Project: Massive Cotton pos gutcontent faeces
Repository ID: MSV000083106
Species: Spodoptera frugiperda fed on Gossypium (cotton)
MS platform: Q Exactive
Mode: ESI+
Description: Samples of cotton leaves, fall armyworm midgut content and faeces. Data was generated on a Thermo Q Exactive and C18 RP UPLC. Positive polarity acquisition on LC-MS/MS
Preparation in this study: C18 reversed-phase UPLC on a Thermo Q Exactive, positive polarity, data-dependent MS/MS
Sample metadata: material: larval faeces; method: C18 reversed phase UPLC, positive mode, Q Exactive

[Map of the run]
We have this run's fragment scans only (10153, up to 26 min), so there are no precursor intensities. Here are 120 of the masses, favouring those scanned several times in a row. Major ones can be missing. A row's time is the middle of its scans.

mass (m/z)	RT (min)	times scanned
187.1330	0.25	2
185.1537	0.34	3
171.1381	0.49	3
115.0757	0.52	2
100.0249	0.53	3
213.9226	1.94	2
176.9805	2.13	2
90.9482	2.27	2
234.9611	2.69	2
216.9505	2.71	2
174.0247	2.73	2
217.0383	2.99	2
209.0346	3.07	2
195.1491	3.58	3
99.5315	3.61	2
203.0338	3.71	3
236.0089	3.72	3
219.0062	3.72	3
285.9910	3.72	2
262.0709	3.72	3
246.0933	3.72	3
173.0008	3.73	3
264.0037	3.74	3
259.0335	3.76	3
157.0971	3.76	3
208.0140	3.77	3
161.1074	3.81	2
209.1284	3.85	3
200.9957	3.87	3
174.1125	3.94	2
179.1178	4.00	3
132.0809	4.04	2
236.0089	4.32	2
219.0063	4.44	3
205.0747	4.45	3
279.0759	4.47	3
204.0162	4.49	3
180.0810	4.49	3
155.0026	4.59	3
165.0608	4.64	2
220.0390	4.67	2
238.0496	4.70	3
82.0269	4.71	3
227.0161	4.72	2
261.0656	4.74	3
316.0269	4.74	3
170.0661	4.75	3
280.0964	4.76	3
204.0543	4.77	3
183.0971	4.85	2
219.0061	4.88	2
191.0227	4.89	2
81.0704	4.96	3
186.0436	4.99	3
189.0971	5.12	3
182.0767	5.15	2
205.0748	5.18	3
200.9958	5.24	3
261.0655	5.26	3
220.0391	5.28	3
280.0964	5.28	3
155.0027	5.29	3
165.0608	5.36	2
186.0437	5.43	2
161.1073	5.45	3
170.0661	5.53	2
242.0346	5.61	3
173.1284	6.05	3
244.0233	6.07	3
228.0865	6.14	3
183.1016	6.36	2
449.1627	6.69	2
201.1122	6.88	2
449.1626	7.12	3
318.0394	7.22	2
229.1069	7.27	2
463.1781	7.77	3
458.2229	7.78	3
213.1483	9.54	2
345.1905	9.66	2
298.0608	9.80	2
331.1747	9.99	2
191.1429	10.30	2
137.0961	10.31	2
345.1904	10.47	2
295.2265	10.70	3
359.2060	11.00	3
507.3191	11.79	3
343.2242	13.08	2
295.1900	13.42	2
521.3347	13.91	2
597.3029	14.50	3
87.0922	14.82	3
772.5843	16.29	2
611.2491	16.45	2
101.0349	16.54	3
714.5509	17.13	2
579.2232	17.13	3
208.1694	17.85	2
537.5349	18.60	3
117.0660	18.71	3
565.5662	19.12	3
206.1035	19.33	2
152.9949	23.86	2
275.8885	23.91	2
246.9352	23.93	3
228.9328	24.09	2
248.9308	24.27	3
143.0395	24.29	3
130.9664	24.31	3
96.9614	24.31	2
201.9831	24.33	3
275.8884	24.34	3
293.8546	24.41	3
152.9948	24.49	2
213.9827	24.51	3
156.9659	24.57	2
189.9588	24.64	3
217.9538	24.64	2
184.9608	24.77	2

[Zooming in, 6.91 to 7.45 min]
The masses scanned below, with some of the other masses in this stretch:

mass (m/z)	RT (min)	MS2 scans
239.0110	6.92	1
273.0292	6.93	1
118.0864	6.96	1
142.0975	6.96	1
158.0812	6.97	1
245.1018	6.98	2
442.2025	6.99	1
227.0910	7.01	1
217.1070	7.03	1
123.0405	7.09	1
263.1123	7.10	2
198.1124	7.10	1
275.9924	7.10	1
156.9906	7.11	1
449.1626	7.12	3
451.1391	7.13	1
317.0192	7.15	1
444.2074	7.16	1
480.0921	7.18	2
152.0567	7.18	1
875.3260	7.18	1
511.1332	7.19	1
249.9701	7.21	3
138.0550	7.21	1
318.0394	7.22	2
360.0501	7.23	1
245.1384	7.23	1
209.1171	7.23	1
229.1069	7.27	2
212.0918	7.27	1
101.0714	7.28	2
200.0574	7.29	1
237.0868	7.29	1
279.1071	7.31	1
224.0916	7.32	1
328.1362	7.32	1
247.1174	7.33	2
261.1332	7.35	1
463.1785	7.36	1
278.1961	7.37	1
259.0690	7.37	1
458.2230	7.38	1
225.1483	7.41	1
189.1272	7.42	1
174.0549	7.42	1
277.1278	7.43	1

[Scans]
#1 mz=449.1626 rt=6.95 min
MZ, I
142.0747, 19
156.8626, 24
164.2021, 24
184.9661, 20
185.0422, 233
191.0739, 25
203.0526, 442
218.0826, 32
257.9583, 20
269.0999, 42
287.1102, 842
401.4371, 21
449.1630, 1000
Likely formula C17H30O12 ([M+Na]+, ion C17H30NaO12+). (p = 0.98).
Candidates for C17H30O12 [M+Na]+, with the chance of each:
  4% CC(C)CC(=O)OC1C(CO)OC(OC2(CO)OC(CO)C(O)C2O)C(O)C1O
  3% CC(C)CC(=O)OC1C(OC2(CO)OC(CO)C(O)C2O)OC(CO)C(O)C1O
  3% beta-Fructofuranosyl 4-O-(2-methylbutanoyl)-glucopyranoside, CCC(C)C(=O)OC1C(CO)OC(OC2(CO)OC(CO)C(O)C2O)C(O)C1O
  90% none of these
Peaks:
  185.0422 = C6H10NaO5+
  203.0526 = C6H12NaO6+
  269.0999 = C11H18NaO6+
  287.1102 = C11H20NaO7+
  449.1630 = precursor

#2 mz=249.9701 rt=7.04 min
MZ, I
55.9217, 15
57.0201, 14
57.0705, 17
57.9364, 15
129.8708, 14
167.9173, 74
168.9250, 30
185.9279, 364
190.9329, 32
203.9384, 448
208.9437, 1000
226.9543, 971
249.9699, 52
Likely inorganic or metal-containing ion. (p = 0.80)

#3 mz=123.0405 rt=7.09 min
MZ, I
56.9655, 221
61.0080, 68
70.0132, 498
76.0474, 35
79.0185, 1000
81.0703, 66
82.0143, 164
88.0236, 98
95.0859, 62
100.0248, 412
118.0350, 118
Likely magnesium adduct ion: MgC4H7N2O+. (p = 0.75)

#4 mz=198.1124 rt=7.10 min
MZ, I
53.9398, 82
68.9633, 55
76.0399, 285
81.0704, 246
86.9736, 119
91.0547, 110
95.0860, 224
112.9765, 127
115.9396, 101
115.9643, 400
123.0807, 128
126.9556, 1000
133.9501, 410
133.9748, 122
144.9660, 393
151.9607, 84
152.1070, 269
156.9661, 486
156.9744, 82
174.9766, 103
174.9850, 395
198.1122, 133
Best ion formula, uncertain: C10H16NO3+. Some main peaks are unassigned, so the spectrum may be mixed.

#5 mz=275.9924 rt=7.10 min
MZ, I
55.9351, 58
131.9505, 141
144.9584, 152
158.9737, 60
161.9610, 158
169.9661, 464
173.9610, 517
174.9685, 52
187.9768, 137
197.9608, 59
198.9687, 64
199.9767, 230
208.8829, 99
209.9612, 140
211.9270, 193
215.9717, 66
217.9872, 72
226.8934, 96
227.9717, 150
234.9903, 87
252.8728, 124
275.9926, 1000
Likely inorganic or metal-containing ion. (p = 0.80)

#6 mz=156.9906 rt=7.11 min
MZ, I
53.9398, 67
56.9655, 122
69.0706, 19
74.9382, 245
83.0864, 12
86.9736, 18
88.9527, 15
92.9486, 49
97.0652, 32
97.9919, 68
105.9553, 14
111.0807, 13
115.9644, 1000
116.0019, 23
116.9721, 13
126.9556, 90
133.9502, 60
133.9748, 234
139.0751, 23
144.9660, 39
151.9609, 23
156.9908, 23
Likely inorganic or metal-containing ion. (p = 0.80)

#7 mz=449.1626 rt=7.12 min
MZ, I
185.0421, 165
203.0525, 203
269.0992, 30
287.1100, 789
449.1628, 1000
Likely formula C17H30O12 ([M+Na]+, ion C17H30NaO12+). (p = 0.99).
Candidates for C17H30O12 [M+Na]+, with the chance of each:
  4% CC(C)CC(=O)OC1C(CO)OC(OC2(CO)OC(CO)C(O)C2O)C(O)C1O
  3% CC(C)CC(=O)OC1C(OC2(CO)OC(CO)C(O)C2O)OC(CO)C(O)C1O
  3% beta-Fructofuranosyl 4-O-(2-methylbutanoyl)-glucopyranoside, CCC(C)C(=O)OC1C(CO)OC(OC2(CO)OC(CO)C(O)C2O)C(O)C1O
  90% none of these
Peaks:
  185.0421 = C6H10NaO5+
  203.0525 = C6H12NaO6+
  287.1100 = C11H20NaO7+
  449.1628 = precursor

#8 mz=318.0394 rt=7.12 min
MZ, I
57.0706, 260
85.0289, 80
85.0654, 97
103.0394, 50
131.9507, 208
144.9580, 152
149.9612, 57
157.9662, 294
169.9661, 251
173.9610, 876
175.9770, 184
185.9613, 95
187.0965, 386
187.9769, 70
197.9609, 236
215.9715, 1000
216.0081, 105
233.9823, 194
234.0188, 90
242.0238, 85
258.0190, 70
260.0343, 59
Likely inorganic or metal-containing ion. (p = 0.80)

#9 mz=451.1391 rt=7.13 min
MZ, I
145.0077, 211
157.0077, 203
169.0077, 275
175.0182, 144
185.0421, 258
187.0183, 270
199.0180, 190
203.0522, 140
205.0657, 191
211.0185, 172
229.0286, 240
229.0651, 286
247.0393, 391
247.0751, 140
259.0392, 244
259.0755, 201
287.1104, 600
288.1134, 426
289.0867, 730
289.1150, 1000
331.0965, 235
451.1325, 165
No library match. No formula scored well. Losses from the precursor: C6H10O5 to 289.0867.

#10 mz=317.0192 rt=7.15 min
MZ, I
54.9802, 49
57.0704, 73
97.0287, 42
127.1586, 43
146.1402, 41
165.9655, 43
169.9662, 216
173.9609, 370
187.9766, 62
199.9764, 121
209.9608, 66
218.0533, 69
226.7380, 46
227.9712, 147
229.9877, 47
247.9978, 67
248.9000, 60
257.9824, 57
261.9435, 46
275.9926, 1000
Likely inorganic or metal-containing ion. (p = 0.65)

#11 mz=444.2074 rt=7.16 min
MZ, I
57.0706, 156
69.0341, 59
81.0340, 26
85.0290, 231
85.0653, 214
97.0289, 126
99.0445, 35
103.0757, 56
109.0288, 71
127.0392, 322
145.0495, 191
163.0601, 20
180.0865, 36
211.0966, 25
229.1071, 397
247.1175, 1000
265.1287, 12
This mass peaks at the same time as that of scan 1, and the two masses fit one molecule, C17H30O12, as [M+Na]+ there and [M+NH4]+ here. Tentatively CCC(C)C(=O)OC1C(O)C(CO)OC(OC2OC(CO)C(O)C(O)C2O)C1O or a related isomer (C17H30O12, [M+NH4]+). (p = 0.59).
Peaks:
  57.0706 = C4H9+
  69.0341 = C4H5O+
  85.0290 = C4H5O2+
  85.0653 = C5H9O+
  97.0289 = C5H5O2+
  103.0757 = C5H11O2+
  109.0288 = C6H5O2+
  127.0392 = C6H7O3+
  145.0495 = C6H9O4+
  229.1071 = C11H17O5+
  247.1175 = C11H19O6+

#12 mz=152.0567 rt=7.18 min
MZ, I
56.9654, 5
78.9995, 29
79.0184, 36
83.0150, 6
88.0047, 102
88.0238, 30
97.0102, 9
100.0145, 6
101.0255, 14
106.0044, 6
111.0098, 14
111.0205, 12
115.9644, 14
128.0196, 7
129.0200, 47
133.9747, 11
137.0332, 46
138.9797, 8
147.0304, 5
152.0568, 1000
Best ion formula, uncertain: C5H6N5O+. This spectrum alone may not be enough to confirm it.

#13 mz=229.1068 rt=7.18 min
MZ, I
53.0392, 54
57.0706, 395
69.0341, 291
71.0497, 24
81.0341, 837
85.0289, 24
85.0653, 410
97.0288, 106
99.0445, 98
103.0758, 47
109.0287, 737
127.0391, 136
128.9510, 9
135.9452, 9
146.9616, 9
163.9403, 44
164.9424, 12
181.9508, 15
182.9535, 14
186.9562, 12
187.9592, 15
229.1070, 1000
Ion formula C11H17O5+; adduct and structure open. (p = 0.99).
Candidates for C11H20O7 [M+H-2H2O]+, with the chance of each:
  8% CC(C)CC(=O)OC1C(O)C(O)C(O)C(O)C1O (in silico)
  3% CCC(C)C(=O)OC1C(O)C(O)C(O)C(O)C1O (in silico)
  89% none of these
Peaks:
  53.0392 = C4H5+
  57.0706 = C4H9+
  69.0341 = C4H5O+
  81.0341 = C5H5O+
  85.0653 = C5H9O+
  97.0288 = C5H5O2+
  99.0445 = C5H7O2+
  103.0758 = C5H11O2+
  109.0287 = C6H5O2+
  127.0391 = C6H7O3+
  229.1070 = precursor

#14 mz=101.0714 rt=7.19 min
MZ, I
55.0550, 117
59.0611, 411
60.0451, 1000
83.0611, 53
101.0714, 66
Ion formula C4H9N2O+; adduct and structure open. (p = 0.95).
Peaks:
  59.0611 = C2H7N2+
  60.0451 = C2H6NO+
  83.0611 = C4H7N2+
  101.0714 = precursor

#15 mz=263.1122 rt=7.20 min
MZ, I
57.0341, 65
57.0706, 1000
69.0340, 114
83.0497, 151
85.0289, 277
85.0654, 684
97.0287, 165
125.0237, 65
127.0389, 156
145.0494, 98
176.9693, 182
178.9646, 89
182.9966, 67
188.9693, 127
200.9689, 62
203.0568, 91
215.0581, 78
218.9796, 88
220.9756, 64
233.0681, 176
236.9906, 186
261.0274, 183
Ion formula C11H19O7+; adduct and structure open. (p = 0.91).
Peaks:
  57.0341 = C3H5O+
  57.0706 = C4H9+
  69.0340 = C4H5O+
  83.0497 = C5H7O+
  85.0289 = C4H5O2+
  85.0654 = C5H9O+
  97.0287 = C5H5O2+
  125.0237 = C6H5O3+
  127.0389 = C6H7O3+
  145.0494 = C6H9O4+

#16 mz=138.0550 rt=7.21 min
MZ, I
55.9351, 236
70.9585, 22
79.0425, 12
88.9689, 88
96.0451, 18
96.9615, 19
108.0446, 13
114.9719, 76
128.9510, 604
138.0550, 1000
Best ion formula, uncertain: C7H8NO2+. This spectrum alone may not be enough to confirm it.

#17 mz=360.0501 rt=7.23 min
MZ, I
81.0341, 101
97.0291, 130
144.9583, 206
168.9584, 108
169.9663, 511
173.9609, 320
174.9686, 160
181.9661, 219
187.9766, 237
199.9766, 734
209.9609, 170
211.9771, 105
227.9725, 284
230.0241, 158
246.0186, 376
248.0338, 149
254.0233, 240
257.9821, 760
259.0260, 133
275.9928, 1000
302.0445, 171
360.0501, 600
Likely inorganic or metal-containing ion. (p = 0.65)

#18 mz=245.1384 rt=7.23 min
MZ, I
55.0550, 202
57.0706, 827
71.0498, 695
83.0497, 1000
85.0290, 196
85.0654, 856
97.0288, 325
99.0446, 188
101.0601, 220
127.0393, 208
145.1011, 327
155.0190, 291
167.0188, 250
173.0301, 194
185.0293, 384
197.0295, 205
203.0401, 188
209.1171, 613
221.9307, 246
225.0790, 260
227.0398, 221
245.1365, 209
Best ion formula, uncertain: C12H21O5+. (p = 0.83).
Peaks:
  55.0550 = C4H7+
  57.0706 = C4H9+
  71.0498 = C4H7O+
  83.0497 = C5H7O+
  85.0290 = C4H5O2+
  85.0654 = C5H9O+
  97.0288 = C5H5O2+
  99.0446 = C5H7O2+
  101.0601 = C5H9O2+
  127.0393 = C6H7O3+
  145.1011 = C11H13+
  209.1171 = C12H17O3+
  245.1365 = precursor

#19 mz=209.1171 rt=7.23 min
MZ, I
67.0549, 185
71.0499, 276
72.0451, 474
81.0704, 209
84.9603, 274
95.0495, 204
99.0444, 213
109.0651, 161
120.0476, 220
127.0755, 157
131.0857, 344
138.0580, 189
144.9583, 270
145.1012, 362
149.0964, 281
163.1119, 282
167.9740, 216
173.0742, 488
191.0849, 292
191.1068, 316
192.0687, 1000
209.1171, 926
Ion formula C12H17O3+; adduct and structure open. (p = 0.99).
Peaks:
  67.0549 = C5H7+
  71.0499 = C4H7O+
  81.0704 = C6H9+
  95.0495 = C6H7O+
  99.0444 = C5H7O2+
  109.0651 = C7H9O+
  127.0755 = C7H11O2+
  131.0857 = C10H11+
  145.1012 = C11H13+
  149.0964 = C10H13O+
  163.1119 = C11H15O+
  191.1068 = C12H15O2+
  209.1171 = precursor

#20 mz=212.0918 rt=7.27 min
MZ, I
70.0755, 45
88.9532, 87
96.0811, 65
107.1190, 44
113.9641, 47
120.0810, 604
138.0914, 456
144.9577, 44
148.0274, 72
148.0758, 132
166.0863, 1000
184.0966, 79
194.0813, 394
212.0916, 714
Likely formula C10H13NO4 ([M+H]+, ion C10H14NO4+). (p = 0.82).
Peaks:
  96.0811 = C6H10N+
  120.0810 = C8H10N+
  138.0914 = C8H12NO+
  148.0758 = C9H10NO+
  166.0863 = C9H12NO2+
  184.0966 = C9H14NO3+
  194.0813 = C10H12NO3+
  212.0916 = precursor

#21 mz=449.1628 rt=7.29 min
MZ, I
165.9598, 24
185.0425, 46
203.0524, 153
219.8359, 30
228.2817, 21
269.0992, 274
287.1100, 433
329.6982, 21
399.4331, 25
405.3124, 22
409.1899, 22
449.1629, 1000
Elutes with scan 11, and the two masses fit one molecule, C17H30O12, as [M+NH4]+ there and [M+Na]+ here. That would make the ion C17H30NaO12+.
Candidates for C17H30O12 [M+Na]+, with the chance of each:
  4% CC(C)CC(=O)OC1C(CO)OC(OC2(CO)OC(CO)C(O)C2O)C(O)C1O
  3% CC(C)CC(=O)OC1C(OC2(CO)OC(CO)C(O)C2O)OC(CO)C(O)C1O
  3% beta-Fructofuranosyl 4-O-(2-methylbutanoyl)-glucopyranoside, CCC(C)C(=O)OC1C(CO)OC(OC2(CO)OC(CO)C(O)C2O)C(O)C1O
  90% none of these
Peaks:
  185.0425 = C6H10NaO5+
  203.0524 = C6H12NaO6+
  287.1100 = C11H20NaO7+
  449.1629 = precursor

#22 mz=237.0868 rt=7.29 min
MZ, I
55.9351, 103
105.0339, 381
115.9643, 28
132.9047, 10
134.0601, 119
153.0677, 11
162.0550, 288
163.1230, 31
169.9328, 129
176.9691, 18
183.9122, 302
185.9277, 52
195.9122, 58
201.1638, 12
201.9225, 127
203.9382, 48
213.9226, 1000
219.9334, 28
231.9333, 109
Ion formula C11H13N2O4+; adduct and structure open. Some main peaks are unassigned, so the spectrum may be mixed.

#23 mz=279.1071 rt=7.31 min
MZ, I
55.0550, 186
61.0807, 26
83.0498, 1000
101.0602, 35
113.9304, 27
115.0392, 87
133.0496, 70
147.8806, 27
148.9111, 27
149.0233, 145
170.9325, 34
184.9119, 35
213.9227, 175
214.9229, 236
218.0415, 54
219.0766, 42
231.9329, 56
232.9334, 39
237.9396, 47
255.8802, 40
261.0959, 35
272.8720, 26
Likely formula C11H18O8 ([M+H]+, ion C11H19O8+). (p = 0.93).
Candidates for C11H18O8 [M+H]+, with the chance of each:
  21% CC=C(C)C(=O)OC(=O)C(O)C(O)C(O)C(O)CO
  79% none of these
Peaks:
  55.0550 = C4H7+
  83.0498 = C5H7O+
  115.0392 = C5H7O3+
  133.0496 = C5H9O4+
  149.0233 = C8H5O3+

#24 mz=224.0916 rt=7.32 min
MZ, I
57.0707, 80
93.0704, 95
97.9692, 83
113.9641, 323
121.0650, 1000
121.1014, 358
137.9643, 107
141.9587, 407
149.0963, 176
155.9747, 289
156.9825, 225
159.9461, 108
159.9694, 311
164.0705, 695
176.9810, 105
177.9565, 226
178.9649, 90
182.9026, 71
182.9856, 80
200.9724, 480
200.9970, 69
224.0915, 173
Ion formula C11H14NO4+; adduct and structure open. Some main peaks are unassigned, so the spectrum may be mixed.

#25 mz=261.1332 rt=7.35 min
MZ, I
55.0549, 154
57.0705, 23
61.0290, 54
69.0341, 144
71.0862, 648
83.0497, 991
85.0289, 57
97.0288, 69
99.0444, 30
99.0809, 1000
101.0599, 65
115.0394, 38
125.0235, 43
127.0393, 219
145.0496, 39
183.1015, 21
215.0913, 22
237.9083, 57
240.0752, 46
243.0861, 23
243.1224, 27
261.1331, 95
Best ion formula, uncertain: C12H21O6+. (p = 0.67).
Peaks:
  55.0549 = C4H7+
  61.0290 = C2H5O2+
  69.0341 = C4H5O+
  71.0862 = C5H11+
  83.0497 = C5H7O+
  85.0289 = C4H5O2+
  97.0288 = C5H5O2+
  99.0809 = C6H11O+
  101.0599 = C5H9O2+
  125.0235 = C6H5O3+
  127.0393 = C6H7O3+
  261.1331 = precursor

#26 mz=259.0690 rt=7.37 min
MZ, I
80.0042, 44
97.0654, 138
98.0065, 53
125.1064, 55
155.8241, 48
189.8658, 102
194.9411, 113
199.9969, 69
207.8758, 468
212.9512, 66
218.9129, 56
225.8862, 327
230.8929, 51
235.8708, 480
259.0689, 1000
Ion formula C11H12N2NaO4+; adduct and structure open. This ion alone may not settle the call. Some main peaks are unassigned, so the spectrum may be mixed.

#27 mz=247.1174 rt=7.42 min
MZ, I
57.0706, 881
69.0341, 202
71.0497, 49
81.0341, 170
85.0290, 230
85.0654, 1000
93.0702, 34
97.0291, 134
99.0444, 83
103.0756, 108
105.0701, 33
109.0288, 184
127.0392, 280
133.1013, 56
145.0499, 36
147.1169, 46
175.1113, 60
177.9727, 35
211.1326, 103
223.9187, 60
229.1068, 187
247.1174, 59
Ion formula C11H19O6+; adduct and structure open. (p = 1.00).
Peaks:
  57.0706 = C4H9+
  69.0341 = C4H5O+
  71.0497 = C4H7O+
  81.0341 = C5H5O+
  85.0290 = C4H5O2+
  85.0654 = C5H9O+
  97.0291 = C5H5O2+
  99.0444 = C5H7O2+
  103.0756 = C5H11O2+
  109.0288 = C6H5O2+
  127.0392 = C6H7O3+
  133.1013 = C10H13+
  229.1068 = C11H17O5+
  247.1174 = precursor

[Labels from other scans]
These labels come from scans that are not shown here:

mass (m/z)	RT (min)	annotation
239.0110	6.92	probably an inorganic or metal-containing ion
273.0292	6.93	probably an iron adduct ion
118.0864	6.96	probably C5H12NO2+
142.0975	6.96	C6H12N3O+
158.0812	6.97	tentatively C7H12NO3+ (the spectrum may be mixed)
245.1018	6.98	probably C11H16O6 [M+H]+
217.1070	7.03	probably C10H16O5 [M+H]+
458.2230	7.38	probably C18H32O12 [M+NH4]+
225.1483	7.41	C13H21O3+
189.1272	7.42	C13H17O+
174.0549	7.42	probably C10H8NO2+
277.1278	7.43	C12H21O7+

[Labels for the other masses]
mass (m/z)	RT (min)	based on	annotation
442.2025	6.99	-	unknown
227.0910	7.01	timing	probably [M+H-H2O]+ of the molecule that gives 245.1018 (C11H16O6)
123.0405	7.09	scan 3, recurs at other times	probably a magnesium adduct ion (perhaps background, or a peak's tail)
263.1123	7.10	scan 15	C11H19O7+
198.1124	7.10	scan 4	tentatively C10H16NO3+ (the spectrum may be mixed)
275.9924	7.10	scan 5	probably an inorganic or metal-containing ion
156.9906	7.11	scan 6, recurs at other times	probably an inorganic or metal-containing ion (perhaps background, or a peak's tail)
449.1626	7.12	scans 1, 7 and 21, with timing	probably [M+Na]+ of the molecule that gives 444.2074 (C17H30O12)
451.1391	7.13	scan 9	unknown
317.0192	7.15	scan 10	probably an inorganic or metal-containing ion
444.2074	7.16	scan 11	tentatively CCC(C)C(=O)OC1C(O)C(CO)OC(OC2OC(CO)C(O)C(O)C2O)C1O or an isomer, C17H30O12 [M+NH4]+
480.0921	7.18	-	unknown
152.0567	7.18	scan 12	tentatively C5H6N5O+
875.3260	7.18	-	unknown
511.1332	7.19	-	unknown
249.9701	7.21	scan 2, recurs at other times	probably an inorganic or metal-containing ion (perhaps background, or a peak's tail)
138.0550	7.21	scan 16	tentatively C7H8NO2+
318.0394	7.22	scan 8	probably an inorganic or metal-containing ion
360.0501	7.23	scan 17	probably an inorganic or metal-containing ion
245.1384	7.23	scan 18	tentatively C12H21O5+
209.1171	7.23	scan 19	C12H17O3+
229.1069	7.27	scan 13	C11H17O5+
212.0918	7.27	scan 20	probably C10H13NO4 [M+H]+
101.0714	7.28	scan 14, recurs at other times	C4H9N2O+ (perhaps background, or a peak's tail)
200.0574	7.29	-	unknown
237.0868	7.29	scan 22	probably C11H13N2O4+ (the spectrum may be mixed)
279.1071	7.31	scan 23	probably C11H18O8 [M+H]+
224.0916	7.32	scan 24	probably C11H14NO4+ (the spectrum may be mixed)
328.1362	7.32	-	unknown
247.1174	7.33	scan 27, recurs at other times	C11H19O6+ (perhaps background, or a peak's tail)
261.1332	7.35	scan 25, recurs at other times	tentatively C12H21O6+ (perhaps background, or a peak's tail)
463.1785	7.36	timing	probably [M+Na]+ of the molecule that gives 458.2230 (C18H32O12)
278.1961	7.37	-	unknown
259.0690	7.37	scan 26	probably C11H12N2NaO4+ (the spectrum may be mixed)

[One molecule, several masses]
- At 6.98 min, 2 masses probably come from one molecule, C11H16O6: 245.1018 [M+H]+ and 227.0910 [M+H-H2O]+.
- At 7.16 min, 2 masses probably come from one molecule, tentatively CCC(C)C(=O)OC1C(O)C(CO)OC(OC2OC(CO)C(O)C(O)C2O)C1O or an isomer (C17H30O12): 444.2074 [M+NH4]+ and 449.1626 [M+Na]+.
- At 7.38 min, 2 masses probably come from one molecule, C18H32O12: 458.2230 [M+NH4]+ and 463.1785 [M+Na]+.